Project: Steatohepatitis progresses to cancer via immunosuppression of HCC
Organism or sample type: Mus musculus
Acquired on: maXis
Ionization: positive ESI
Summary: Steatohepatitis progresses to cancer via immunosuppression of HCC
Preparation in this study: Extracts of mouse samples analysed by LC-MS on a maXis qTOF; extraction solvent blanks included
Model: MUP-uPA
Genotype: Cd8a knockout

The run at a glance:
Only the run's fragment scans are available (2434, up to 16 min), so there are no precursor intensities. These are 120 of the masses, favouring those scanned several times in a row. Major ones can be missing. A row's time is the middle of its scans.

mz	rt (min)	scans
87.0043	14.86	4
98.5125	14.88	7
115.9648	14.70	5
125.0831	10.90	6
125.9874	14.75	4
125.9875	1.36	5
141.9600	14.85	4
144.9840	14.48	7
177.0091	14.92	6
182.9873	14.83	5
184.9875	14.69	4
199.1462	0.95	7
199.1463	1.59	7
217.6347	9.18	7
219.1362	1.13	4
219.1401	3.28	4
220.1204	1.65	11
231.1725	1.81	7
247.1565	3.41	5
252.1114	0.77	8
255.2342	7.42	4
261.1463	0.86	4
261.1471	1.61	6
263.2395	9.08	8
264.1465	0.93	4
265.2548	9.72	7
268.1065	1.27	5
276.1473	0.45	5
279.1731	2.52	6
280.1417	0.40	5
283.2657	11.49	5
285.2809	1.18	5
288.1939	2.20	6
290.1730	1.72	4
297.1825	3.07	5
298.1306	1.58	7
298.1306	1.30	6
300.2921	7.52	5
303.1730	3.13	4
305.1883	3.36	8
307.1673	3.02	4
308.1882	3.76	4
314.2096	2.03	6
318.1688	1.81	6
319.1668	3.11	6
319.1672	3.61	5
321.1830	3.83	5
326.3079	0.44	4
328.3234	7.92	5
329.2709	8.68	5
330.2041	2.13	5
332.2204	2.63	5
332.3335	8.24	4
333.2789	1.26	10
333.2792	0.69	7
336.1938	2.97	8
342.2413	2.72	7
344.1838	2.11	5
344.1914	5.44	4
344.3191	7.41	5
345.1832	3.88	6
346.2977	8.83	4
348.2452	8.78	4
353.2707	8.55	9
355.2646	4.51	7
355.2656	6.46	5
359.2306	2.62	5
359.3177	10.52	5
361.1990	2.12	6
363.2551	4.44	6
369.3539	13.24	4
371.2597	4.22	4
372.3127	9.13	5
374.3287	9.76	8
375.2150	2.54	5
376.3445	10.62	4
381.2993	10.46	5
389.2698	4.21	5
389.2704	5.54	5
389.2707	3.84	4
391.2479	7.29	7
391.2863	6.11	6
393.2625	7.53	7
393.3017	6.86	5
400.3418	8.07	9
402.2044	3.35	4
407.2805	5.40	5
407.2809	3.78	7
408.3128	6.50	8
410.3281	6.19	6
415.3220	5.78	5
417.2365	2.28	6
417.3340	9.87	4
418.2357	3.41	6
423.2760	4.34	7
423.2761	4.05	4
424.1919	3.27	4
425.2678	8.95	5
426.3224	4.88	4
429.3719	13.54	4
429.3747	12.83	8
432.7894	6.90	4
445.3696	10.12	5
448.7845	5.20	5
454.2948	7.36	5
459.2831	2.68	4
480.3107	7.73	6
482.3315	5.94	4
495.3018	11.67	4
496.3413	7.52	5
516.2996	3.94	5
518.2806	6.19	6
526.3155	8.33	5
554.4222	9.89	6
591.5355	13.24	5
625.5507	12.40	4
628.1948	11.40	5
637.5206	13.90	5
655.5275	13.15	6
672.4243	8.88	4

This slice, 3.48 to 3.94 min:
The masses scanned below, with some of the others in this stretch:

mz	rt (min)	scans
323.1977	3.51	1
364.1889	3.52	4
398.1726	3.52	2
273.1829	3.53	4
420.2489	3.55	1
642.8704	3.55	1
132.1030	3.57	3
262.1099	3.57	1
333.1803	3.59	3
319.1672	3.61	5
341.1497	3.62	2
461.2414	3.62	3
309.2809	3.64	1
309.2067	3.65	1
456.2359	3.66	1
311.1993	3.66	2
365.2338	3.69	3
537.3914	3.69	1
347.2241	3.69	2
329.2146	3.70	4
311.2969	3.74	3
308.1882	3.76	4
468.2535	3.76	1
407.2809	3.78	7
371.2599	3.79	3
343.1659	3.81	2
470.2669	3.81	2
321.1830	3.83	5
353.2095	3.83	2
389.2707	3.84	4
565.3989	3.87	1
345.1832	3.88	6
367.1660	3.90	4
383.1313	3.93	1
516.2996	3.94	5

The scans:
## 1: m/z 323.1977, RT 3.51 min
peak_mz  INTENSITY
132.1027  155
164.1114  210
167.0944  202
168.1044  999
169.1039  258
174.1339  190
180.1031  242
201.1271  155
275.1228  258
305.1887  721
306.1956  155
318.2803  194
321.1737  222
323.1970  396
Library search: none. Ranked ion formulas (unconfirmed): C17H27N2O4+ 0.78. The first would be C17H26N2O4 as [M+H]+. Under C17H27N2O4+: assigned product ions: 305.1887 C17H25N2O3+, 180.1031 C10H14NO2+, 169.1039 C13H13+, 168.1044 C9H14NO2+, 132.1027 C6H14NO2+. Precursor loses H2O to 305.1887.

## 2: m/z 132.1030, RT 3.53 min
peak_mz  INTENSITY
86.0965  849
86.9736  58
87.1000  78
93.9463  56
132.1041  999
Likely formula C6H13NO2 ([M+H]+, ion C6H14NO2+). (p = 0.93). Class: Carboxylic acids and derivatives.
Peak formulas, by exact mass: m/z 86.0965 C5H12N+; m/z 132.1041 precursor
Possible structures for C6H13NO2 [M+H]+ (probability): Leucine, CC(C)CC(N)C(=O)O 0.30; Isoleucine, CCC(C)C(N)C(=O)O 0.05; something else 0.65

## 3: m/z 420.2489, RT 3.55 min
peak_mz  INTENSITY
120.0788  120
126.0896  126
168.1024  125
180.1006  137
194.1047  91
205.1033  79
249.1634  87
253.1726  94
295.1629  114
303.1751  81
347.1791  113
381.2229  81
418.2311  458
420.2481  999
Tentative composition C22H34N3O5+. A better scan would help confirm this. (p = 0.59).
Peak formulas, by exact mass: m/z 168.1024 C9H14NO2+; m/z 194.1047 C7H16NO5+; m/z 205.1033 C16H13+; m/z 253.1726 C17H21N2+; m/z 420.2481 precursor
Possible structures for C22H33N3O5 [M+H]+ (probability): CN(Cc1ccccc1)C(=O)CC1OC(CNC(=O)NC2CCCCC2)C(O)C1O 0.16; CCCCC(CN(O)C=O)C(=O)NC(C(=O)c1ccc(NC(C)=O)cc1)C(C)(C)C 0.05; something else 0.79

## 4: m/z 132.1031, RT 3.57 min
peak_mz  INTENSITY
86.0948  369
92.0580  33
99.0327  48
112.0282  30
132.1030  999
Ion formula C6H14NO2+; adduct and structure open.

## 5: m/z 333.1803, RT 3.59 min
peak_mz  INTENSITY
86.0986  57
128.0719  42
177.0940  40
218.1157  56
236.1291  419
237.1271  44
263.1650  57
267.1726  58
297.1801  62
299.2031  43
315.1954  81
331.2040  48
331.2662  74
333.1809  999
Tentative composition C16H26N2NaO4+. A better scan would help confirm this. (p = 0.80).
Peak formulas, by exact mass: m/z 86.0986 C5H12N+; m/z 128.0719 C6H10NO2+; m/z 177.0940 C11H13O2+; m/z 218.1157 C11H17NNaO2+; m/z 333.1809 precursor

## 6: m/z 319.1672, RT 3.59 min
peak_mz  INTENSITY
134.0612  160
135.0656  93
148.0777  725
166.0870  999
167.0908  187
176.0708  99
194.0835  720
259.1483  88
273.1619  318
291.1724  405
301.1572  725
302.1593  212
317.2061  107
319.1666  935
Ion formula C17H23N2O4+; adduct and structure open. (p = 1.00).
Peak formulas, by exact mass: m/z 134.0612 C8H8NO+; m/z 135.0656 C5H11O4+; m/z 148.0777 C9H10NO+; m/z 166.0870 C9H12NO2+; m/z 176.0708 C10H10NO2+; m/z 194.0835 C10H12NO3+; m/z 259.1483 C15H19N2O2+; m/z 273.1619 C16H21N2O2+; m/z 291.1724 C16H23N2O3+; m/z 301.1572 C17H21N2O3+; m/z 319.1666 precursor

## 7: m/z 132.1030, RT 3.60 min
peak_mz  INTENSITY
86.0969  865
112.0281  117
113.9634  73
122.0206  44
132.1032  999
[M+H]+ of C6H13NO2; a weak lead is Leucine, CC(C)CC(N)C(=O)O or something close to it. (p = 0.64). Class: Carboxylic acids and derivatives.
Peak formulas, by exact mass: m/z 86.0969 C5H12N+; m/z 132.1032 precursor

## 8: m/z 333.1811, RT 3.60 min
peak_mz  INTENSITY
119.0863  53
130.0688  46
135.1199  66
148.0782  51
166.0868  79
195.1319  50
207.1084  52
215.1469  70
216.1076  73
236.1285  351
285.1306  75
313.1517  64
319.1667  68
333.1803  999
Tentative composition C16H26N2NaO4+. A better scan would help confirm this. (p = 0.78).
Peak formulas, by exact mass: m/z 119.0863 C9H11+; m/z 148.0782 C9H10NO+; m/z 215.1469 C15H19O+; m/z 319.1667 C15H24N2NaO4+; m/z 333.1803 precursor

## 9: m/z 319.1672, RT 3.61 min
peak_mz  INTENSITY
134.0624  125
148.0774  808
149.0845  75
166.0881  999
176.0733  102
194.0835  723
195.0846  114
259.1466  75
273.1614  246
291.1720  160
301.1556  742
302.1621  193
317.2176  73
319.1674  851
Ion formula C17H23N2O4+; adduct and structure open. (p = 1.00).
Peak formulas, by exact mass: m/z 134.0624 C8H8NO+; m/z 148.0774 C9H10NO+; m/z 166.0881 C9H12NO2+; m/z 176.0733 C10H10NO2+; m/z 194.0835 C10H12NO3+; m/z 259.1466 C15H19N2O2+; m/z 273.1614 C16H21N2O2+; m/z 291.1720 C16H23N2O3+; m/z 301.1556 C17H21N2O3+; m/z 319.1674 precursor

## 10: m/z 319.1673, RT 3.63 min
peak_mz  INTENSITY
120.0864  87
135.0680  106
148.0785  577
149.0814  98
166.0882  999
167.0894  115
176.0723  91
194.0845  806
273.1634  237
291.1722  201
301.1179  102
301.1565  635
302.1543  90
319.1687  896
Ion formula C17H23N2O4+; adduct and structure open. (p = 1.00).
Peak formulas, by exact mass: m/z 148.0785 C9H10NO+; m/z 166.0882 C9H12NO2+; m/z 176.0723 C10H10NO2+; m/z 194.0845 C10H12NO3+; m/z 273.1634 C16H21N2O2+; m/z 291.1722 C16H23N2O3+; m/z 301.1565 C17H21N2O3+; m/z 319.1687 precursor

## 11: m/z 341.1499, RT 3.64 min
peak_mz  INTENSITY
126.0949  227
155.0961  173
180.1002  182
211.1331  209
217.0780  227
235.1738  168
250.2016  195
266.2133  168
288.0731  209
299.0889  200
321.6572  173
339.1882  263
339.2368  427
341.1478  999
Ion formula C17H22N2NaO4+; adduct and structure open. Another ion of the same compound would help confirm this. Some main peaks are unassigned, so the spectrum may be mixed.

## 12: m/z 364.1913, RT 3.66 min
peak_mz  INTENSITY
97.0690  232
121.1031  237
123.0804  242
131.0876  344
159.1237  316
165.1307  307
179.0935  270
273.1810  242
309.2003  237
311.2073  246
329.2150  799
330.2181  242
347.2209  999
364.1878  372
Tentative composition C18H26N3O5+. A better scan would help confirm this.

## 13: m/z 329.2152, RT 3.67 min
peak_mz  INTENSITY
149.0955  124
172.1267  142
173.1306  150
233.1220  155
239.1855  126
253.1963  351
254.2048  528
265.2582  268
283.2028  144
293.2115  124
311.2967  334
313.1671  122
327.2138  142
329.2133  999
Tentative composition C21H29O3+. A better scan would help confirm this.

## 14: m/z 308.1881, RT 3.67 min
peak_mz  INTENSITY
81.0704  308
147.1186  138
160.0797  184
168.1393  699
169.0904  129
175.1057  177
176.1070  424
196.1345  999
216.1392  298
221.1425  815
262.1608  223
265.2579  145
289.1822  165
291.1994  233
Tentative composition C17H26NO4+. A better scan would help confirm this. (p = 0.78).
Peak formulas, by exact mass: m/z 81.0704 C6H9+; m/z 147.1186 C11H15+; m/z 168.1393 C10H18NO+; m/z 176.1070 C11H14NO+; m/z 196.1345 C11H18NO2+; m/z 216.1392 C14H18NO+

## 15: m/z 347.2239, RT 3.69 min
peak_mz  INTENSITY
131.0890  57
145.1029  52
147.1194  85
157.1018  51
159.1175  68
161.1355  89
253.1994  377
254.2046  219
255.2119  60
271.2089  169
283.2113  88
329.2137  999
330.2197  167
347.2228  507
Ion formula C21H31O4+; adduct and structure open. (p = 0.99).
Peak formulas, by exact mass: m/z 145.1029 C11H13+; m/z 147.1194 C11H15+; m/z 157.1018 C12H13+; m/z 159.1175 C12H15+; m/z 161.1355 C12H17+; m/z 253.1994 C19H25+; m/z 255.2119 C19H27+; m/z 271.2089 C19H27O+; m/z 329.2137 C21H29O3+; m/z 347.2228 precursor

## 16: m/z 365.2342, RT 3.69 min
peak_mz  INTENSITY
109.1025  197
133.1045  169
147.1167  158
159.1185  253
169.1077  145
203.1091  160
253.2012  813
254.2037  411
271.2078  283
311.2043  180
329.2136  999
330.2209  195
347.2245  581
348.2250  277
Ion formula C21H33O5+; adduct and structure open. (p = 0.98).
Peak formulas, by exact mass: m/z 109.1025 C8H13+; m/z 147.1167 C11H15+; m/z 159.1185 C12H15+; m/z 203.1091 C13H15O2+; m/z 271.2078 C19H27O+; m/z 311.2043 C21H27O2+; m/z 329.2136 C21H29O3+; m/z 347.2245 C21H31O4+
Possible structures for C21H32O5 [M+H]+ (probability): Tetrahydrocortisone, CC12CCC(O)CC1CCC1C2C(=O)CC2(C)C1CCC2(O)C(=O)CO 0.07; Tetrahydroaldosterone, CC12CCC(O)CC1CCC1C2C2CC3(C(O)O2)C(C(=O)CO)CCC13 0.05; something else 0.88

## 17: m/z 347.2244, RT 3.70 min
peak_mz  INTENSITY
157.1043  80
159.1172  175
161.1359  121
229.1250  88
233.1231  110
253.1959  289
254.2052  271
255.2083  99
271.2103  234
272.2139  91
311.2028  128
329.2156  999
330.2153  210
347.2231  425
Ion formula C21H31O4+; adduct and structure open. (p = 0.99). Class: Steroids and steroid derivatives.
Peak formulas, by exact mass: m/z 159.1172 C12H15+; m/z 229.1250 C15H17O2+; m/z 253.1959 C19H25+; m/z 271.2103 C19H27O+; m/z 311.2028 C21H27O2+; m/z 329.2156 C21H29O3+; m/z 347.2231 precursor

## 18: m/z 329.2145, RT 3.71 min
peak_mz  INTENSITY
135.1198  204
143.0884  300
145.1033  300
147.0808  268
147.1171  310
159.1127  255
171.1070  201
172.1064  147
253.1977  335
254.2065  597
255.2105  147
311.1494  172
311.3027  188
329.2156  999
Tentative composition C21H29O3+.

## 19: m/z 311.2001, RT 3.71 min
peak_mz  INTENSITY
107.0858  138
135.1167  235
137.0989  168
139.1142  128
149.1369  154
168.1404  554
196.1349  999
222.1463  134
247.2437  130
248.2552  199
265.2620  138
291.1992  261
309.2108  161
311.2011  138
Likely formula C16H26N2O4 ([M+H]+, ion C16H27N2O4+). A better scan would help confirm this. (p = 0.73).
Peak formulas, by exact mass: m/z 107.0858 C8H11+; m/z 135.1167 C10H15+; m/z 139.1142 C9H15O+; m/z 168.1404 C10H18NO+; m/z 196.1349 C11H18NO2+; m/z 311.2011 precursor

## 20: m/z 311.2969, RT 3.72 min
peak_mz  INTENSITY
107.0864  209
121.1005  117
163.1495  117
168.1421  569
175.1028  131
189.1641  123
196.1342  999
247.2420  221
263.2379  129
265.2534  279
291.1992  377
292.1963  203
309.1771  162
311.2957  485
Tentative composition C20H39O2+. A better scan would help confirm this. Some main peaks are unassigned, so the spectrum may be mixed.

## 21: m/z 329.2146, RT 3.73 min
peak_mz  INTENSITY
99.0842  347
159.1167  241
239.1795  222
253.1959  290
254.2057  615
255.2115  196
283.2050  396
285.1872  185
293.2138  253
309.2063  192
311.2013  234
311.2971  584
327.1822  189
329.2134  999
Tentative composition C21H29O3+.

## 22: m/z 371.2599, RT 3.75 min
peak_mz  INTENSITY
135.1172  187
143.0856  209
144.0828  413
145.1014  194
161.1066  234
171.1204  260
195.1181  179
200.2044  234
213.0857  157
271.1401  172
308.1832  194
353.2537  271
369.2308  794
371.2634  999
Ion formula C24H35O3+; adduct and structure open. A better scan would help confirm this. Some main peaks are unassigned, so the spectrum may be mixed.

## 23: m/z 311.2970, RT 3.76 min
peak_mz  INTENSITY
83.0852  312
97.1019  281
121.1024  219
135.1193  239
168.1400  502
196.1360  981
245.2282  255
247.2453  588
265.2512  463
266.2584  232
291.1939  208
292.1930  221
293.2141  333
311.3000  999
Tentative composition C20H39O2+. A better scan would help confirm this. Some main peaks are unassigned, so the spectrum may be mixed.

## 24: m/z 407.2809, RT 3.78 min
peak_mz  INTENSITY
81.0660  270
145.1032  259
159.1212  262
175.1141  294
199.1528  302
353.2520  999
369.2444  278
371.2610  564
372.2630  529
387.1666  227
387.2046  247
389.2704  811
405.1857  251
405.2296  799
Ion formula C24H39O5+; adduct and structure open.

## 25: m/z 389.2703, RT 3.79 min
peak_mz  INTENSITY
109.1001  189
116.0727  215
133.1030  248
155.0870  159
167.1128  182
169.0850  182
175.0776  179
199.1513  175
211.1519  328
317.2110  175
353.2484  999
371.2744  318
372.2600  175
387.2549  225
Tentative composition C24H37O4+.

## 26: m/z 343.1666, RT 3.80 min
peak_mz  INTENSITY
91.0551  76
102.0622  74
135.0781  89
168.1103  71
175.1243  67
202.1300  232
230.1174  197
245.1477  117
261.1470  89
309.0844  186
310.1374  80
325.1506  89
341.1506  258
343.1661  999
Tentative composition C17H24N2NaO4+. Another ion of the same compound would help confirm this.

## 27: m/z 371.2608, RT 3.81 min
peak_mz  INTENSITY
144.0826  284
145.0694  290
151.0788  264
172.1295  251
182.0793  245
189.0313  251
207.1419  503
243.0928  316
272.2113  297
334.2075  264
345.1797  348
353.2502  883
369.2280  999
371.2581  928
Ion formula C24H35O3+; adduct and structure open. A better scan would help confirm this. Some main peaks are unassigned, so the spectrum may be mixed.

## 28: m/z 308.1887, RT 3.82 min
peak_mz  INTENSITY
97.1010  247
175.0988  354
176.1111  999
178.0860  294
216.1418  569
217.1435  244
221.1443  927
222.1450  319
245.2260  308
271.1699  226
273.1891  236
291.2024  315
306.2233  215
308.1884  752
Tentative composition C17H26NO4+. A better scan would help confirm this. Some main peaks are unassigned, so the spectrum may be mixed.

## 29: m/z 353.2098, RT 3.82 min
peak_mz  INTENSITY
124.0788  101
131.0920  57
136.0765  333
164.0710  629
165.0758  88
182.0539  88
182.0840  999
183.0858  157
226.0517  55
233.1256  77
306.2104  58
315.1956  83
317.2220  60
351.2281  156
Tentative composition C18H29N2O5+. A better scan would help confirm this. (p = 0.69).
Peak formulas, by exact mass: m/z 136.0765 C8H10NO+; m/z 164.0710 C9H10NO2+; m/z 182.0840 C9H12NO3+; m/z 315.1956 C15H27N2O5+

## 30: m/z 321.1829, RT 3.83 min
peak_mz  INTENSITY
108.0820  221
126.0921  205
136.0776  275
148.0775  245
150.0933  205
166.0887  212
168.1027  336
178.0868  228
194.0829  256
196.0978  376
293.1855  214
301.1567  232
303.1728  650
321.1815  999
Likely formula C17H24N2O4 ([M+H]+, ion C17H25N2O4+). (p = 0.80).
Peak formulas, by exact mass: m/z 108.0820 C7H10N+; m/z 126.0921 C7H12NO+; m/z 136.0776 C8H10NO+; m/z 148.0775 C9H10NO+; m/z 150.0933 C9H12NO+; m/z 166.0887 C9H12NO2+; m/z 168.1027 C9H14NO2+; m/z 178.0868 C10H12NO2+; m/z 194.0829 C10H12NO3+; m/z 196.0978 C10H14NO3+; m/z 293.1855 C16H25N2O3+; m/z 303.1728 C17H23N2O3+; m/z 321.1815 precursor

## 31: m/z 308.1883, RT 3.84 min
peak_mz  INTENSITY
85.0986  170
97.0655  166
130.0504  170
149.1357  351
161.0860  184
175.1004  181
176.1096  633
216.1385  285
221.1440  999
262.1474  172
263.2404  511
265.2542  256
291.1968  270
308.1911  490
Tentative composition C17H26NO4+. A better scan would help confirm this. (p = 0.80).
Peak formulas, by exact mass: m/z 97.0655 C6H9O+; m/z 130.0504 C5H8NO3+; m/z 176.1096 C11H14NO+; m/z 216.1385 C14H18NO+; m/z 262.1474 C15H20NO3+; m/z 308.1911 precursor

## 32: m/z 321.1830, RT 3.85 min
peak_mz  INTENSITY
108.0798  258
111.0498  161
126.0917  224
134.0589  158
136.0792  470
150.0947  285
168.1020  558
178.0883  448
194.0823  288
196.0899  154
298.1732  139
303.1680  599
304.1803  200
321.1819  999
Likely formula C17H24N2O4 ([M+H]+, ion C17H25N2O4+). A better scan would help confirm this. (p = 0.90).
Peak formulas, by exact mass: m/z 108.0798 C7H10N+; m/z 126.0917 C7H12NO+; m/z 168.1020 C9H14NO2+; m/z 178.0883 C10H12NO2+; m/z 194.0823 C10H12NO3+; m/z 321.1819 precursor

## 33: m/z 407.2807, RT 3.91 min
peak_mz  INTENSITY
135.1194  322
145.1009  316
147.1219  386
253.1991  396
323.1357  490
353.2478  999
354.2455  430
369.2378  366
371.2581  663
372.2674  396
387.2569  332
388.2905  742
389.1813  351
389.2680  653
Tentative composition C24H39O5+.

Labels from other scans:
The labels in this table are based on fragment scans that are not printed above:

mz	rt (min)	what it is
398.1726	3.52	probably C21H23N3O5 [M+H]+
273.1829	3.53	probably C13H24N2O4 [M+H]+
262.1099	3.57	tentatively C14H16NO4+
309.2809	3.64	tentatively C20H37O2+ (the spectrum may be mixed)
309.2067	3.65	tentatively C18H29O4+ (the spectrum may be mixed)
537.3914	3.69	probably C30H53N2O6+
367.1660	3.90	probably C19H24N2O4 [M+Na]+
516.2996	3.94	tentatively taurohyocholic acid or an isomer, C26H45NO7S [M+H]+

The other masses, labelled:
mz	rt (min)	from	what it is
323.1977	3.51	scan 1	unassigned
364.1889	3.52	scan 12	tentatively C18H26N3O5+
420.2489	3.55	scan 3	tentatively C22H34N3O5+
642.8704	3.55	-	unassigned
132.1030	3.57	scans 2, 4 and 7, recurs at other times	tentatively Leucine or an isomer, C6H13NO2 [M+H]+ (perhaps background, or a peak's tail)
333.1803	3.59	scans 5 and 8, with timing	probably [M+Na]+ of the molecule that gives 311.1993 (C16H26N2O4)
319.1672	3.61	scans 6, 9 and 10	C17H23N2O4+
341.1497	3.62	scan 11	probably C17H22N2NaO4+ (the spectrum may be mixed)
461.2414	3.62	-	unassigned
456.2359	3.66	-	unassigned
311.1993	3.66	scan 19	probably C16H26N2O4 [M+H]+
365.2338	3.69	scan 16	C21H33O5+
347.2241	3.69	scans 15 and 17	C21H31O4+
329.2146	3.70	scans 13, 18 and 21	tentatively C21H29O3+
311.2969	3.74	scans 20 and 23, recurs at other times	tentatively C20H39O2+ (the spectrum may be mixed) (perhaps background, or a peak's tail)
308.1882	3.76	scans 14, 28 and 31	tentatively C17H26NO4+
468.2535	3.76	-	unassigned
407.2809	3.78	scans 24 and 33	probably C24H39O5+
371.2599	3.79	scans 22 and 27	probably C24H35O3+ (the spectrum may be mixed)
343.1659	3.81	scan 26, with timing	probably [M+Na]+ of the molecule that gives 321.1830 (C17H24N2O4)
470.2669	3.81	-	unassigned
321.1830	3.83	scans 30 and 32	probably C17H24N2O4 [M+H]+
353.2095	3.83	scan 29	tentatively C18H29N2O5+
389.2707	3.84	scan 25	tentatively C24H37O4+
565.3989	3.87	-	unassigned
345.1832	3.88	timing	probably [M+H]+ of the molecule that gives 367.1660 (C19H24N2O4)
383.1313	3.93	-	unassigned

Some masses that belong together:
- At 3.66 min, 2 masses probably come from one molecule, C16H26N2O4: 311.1993 [M+H]+ and 333.1803 [M+Na]+.
- At 3.83 min, 2 masses probably come from one molecule, C17H24N2O4: 321.1830 [M+H]+ and 343.1659 [M+Na]+.
- At 3.90 min, 2 masses probably come from one molecule, C19H24N2O4: 367.1660 [M+Na]+ and 345.1832 [M+H]+.